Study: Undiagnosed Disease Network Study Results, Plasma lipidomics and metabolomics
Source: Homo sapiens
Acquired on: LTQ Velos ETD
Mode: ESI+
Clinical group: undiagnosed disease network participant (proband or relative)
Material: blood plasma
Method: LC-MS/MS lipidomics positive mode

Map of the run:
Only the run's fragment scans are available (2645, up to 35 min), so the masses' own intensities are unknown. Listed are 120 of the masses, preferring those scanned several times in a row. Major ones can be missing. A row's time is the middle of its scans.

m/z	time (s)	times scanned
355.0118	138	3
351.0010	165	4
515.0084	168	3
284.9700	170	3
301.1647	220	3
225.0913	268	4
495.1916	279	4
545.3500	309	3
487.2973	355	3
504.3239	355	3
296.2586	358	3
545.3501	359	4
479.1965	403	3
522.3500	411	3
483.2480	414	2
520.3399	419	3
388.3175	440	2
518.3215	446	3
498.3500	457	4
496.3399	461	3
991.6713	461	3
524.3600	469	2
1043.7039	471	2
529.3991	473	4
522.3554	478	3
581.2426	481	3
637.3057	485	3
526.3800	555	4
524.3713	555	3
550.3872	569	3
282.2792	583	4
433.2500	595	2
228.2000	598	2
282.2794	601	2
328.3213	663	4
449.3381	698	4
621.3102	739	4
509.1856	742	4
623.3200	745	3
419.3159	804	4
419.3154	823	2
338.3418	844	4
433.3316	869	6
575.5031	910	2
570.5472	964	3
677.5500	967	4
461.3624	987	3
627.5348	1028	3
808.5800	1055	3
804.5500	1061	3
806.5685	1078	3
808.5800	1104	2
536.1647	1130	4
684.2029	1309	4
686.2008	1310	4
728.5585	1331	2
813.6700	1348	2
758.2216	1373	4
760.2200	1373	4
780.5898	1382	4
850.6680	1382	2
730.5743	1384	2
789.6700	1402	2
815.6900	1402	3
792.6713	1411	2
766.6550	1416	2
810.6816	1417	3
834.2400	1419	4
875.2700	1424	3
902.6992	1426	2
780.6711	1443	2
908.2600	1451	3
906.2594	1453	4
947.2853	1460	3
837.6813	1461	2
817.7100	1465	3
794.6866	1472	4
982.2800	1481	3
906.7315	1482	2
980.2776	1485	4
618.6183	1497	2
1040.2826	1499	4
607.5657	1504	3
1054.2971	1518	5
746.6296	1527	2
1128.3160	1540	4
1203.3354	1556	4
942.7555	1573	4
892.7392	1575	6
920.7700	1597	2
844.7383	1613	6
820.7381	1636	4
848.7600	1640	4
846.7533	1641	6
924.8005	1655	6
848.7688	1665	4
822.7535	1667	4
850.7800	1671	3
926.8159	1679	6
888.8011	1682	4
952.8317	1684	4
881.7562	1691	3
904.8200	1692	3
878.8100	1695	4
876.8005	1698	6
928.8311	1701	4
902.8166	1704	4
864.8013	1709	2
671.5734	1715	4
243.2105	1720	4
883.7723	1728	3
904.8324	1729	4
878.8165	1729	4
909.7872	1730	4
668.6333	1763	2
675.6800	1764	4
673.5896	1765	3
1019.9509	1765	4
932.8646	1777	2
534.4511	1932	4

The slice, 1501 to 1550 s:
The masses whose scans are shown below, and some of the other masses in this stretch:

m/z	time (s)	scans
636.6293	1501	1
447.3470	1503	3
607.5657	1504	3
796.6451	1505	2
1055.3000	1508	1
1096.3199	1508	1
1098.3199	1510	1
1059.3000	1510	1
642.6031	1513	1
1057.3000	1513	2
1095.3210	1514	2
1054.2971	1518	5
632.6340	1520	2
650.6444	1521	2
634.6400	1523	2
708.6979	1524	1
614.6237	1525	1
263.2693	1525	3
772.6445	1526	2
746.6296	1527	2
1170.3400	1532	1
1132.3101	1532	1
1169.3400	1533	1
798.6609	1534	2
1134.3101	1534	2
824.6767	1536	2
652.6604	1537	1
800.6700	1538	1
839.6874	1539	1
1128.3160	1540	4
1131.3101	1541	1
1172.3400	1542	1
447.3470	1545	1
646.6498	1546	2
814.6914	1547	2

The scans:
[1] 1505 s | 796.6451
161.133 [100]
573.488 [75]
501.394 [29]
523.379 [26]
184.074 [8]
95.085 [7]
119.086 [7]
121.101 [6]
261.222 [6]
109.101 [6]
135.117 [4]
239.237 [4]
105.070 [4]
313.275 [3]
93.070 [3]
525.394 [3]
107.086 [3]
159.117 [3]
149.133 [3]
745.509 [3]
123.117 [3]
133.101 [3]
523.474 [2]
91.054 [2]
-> Best ion formula, uncertain: C50H86NO6+.
Annotated peaks:
- 95.085 C7H11+
- 109.101 C8H13+
- 119.086 C9H11+
- 121.101 C9H13+
- 135.117 C10H15+
- 161.133 C12H17+
- 261.222 C18H29O+
- 501.394 C32H53O4+
- 523.379 C34H51O4+
- 573.488 C37H65O4+

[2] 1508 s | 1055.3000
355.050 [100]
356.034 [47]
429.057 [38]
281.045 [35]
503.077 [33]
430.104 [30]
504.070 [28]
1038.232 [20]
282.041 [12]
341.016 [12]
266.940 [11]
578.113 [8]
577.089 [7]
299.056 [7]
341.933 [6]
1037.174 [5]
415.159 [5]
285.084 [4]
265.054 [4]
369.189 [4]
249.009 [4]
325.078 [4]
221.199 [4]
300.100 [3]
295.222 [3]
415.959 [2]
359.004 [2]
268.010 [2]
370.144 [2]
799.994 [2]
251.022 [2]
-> Likely siloxane background ion. A better scan would help confirm this.

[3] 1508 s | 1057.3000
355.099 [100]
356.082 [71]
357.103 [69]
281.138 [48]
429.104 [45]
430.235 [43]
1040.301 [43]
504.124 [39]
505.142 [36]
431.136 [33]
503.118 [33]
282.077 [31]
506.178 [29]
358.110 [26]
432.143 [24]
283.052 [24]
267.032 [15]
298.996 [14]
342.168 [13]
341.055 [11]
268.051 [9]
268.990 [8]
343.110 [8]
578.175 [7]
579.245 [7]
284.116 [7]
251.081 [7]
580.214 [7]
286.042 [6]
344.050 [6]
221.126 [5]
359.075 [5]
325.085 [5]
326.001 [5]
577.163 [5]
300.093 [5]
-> Likely siloxane background ion. A better scan would help confirm this.

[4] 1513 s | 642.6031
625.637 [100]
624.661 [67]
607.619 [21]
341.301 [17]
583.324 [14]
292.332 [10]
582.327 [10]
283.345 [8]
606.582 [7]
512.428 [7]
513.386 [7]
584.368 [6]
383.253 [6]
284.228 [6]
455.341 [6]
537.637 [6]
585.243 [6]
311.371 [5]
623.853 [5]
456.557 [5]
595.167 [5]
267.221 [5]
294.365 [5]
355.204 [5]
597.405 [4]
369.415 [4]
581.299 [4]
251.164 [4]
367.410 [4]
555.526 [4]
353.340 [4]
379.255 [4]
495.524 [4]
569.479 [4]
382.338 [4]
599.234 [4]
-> Best ion formula, uncertain: C39H80NO5+.

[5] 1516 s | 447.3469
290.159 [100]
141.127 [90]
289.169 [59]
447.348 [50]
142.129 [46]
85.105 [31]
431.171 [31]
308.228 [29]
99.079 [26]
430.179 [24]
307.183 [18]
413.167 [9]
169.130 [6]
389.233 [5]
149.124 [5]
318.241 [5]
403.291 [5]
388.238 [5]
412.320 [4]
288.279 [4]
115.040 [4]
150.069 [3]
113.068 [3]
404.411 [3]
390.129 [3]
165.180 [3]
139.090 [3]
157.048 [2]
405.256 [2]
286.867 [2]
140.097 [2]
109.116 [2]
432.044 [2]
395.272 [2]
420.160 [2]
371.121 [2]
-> Best ion formula, uncertain: C28H47O4+. Some main peaks are unassigned, so the spectrum may be mixed.

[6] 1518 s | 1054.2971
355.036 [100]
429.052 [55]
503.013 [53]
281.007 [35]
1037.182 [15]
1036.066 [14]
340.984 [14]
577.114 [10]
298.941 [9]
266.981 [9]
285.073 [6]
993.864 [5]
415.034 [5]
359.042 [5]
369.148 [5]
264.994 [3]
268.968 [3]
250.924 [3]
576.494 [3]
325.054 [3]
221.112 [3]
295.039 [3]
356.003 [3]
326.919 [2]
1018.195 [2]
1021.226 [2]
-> Likely siloxane background ion. A better scan would help confirm this.

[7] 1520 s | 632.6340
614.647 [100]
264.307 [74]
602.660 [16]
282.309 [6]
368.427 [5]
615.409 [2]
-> Best ion formula, uncertain: C42H82NO2+. A better scan would help confirm this. Some main peaks are unassigned, so the spectrum may be mixed.

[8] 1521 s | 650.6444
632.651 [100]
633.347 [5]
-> Best ion formula, uncertain: C42H84NO3+. Some main peaks are unassigned, so the spectrum may be mixed.

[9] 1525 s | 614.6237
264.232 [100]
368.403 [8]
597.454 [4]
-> Best ion formula, uncertain: C42H80NO+.
Annotated peaks:
- 264.232 C17H30NO+

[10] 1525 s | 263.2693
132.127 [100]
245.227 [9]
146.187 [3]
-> Best ion formula, uncertain: C14H35N2O2+. A better scan would help confirm this.

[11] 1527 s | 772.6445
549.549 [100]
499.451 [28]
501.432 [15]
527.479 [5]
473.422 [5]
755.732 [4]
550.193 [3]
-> Best ion formula, uncertain: C48H86NO6+.
Annotated peaks:
- 473.422 C28H57O5+
- 499.451 C34H59O2+
- 501.432 C33H57O3+

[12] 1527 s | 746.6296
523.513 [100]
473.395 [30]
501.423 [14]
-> Ion formula C46H84NO6+; adduct and structure open. A better scan would help confirm this.
Annotated peaks:
- 523.513 C37H65N+•

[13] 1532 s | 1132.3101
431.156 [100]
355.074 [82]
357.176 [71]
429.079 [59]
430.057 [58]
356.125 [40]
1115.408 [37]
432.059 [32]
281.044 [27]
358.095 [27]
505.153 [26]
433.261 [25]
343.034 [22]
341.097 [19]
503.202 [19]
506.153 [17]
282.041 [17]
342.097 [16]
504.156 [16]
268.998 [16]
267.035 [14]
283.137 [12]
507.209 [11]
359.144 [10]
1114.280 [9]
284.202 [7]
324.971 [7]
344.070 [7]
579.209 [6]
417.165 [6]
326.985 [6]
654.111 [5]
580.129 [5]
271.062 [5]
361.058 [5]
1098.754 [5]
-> Likely siloxane background ion. A better scan would help confirm this.

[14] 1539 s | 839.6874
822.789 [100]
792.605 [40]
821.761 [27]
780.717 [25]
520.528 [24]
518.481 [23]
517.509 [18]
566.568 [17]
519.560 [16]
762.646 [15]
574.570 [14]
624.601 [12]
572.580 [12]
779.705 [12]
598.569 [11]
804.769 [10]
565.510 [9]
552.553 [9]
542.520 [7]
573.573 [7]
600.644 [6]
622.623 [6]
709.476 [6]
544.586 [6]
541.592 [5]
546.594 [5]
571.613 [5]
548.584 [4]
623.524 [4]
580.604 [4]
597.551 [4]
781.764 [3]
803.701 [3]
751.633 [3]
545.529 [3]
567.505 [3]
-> Best ion formula, uncertain: C52H91N2O6+. This ion alone may not settle the call.

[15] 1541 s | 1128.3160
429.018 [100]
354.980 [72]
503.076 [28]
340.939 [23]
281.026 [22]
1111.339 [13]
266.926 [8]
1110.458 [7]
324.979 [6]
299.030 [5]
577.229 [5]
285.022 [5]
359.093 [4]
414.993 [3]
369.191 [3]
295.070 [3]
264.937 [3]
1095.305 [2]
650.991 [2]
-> Likely siloxane background ion. A better scan would help confirm this.

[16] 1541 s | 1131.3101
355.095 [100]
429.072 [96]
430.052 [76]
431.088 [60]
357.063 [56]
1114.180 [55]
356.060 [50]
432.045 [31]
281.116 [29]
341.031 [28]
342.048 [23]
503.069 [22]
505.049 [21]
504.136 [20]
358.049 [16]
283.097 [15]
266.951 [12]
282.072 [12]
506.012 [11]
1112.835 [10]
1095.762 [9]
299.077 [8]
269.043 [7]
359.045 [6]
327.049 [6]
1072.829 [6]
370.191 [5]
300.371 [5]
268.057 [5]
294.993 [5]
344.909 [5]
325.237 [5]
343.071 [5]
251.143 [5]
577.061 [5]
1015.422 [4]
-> Likely siloxane background ion. A better scan would help confirm this.

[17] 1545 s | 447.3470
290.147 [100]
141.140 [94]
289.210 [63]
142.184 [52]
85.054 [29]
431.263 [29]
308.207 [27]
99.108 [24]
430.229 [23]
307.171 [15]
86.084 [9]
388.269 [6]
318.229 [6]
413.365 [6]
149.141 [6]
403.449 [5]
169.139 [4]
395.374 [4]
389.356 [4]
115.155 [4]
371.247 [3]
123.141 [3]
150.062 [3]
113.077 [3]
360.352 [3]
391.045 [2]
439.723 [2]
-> Best ion formula, uncertain: C28H47O4+. Some main peaks are unassigned, so the spectrum may be mixed.

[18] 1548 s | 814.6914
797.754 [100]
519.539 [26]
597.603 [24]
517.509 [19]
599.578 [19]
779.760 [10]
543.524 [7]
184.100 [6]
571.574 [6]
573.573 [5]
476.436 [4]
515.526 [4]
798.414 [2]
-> Ion formula C51H92NO6+; adduct and structure open. A better scan would help confirm this. Some main peaks are unassigned, so the spectrum may be mixed.

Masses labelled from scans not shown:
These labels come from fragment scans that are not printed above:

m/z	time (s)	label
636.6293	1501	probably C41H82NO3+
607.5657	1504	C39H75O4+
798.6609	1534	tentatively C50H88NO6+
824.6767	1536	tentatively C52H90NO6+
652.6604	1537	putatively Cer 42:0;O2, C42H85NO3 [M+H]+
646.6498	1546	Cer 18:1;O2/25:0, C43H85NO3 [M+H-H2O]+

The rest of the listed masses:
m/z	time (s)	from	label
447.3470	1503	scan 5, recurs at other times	tentatively C28H47O4+ (the spectrum may be mixed) (perhaps background, or a peak's tail)
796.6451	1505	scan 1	tentatively C50H86NO6+
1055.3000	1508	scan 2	probably a siloxane background ion
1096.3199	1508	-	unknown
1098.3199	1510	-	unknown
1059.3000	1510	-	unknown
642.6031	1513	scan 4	tentatively C39H80NO5+
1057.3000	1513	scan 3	probably a siloxane background ion
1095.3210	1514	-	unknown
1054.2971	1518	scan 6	probably a siloxane background ion
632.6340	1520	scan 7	tentatively C42H82NO2+ (the spectrum may be mixed)
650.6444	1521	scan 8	tentatively C42H84NO3+ (the spectrum may be mixed)
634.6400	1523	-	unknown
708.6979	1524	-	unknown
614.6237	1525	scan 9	tentatively C42H80NO+
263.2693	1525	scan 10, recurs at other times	tentatively C14H35N2O2+ (perhaps background, or a peak's tail)
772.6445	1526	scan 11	tentatively C48H86NO6+
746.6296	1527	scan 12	probably C46H84NO6+
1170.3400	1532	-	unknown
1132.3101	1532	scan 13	probably a siloxane background ion
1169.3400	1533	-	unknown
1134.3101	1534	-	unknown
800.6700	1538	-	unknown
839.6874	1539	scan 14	tentatively C52H91N2O6+
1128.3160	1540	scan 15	probably a siloxane background ion
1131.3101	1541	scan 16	probably a siloxane background ion
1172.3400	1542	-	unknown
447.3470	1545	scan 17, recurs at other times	tentatively C28H47O4+ (the spectrum may be mixed) (perhaps background, or a peak's tail)
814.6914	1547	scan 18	probably C51H92NO6+ (the spectrum may be mixed)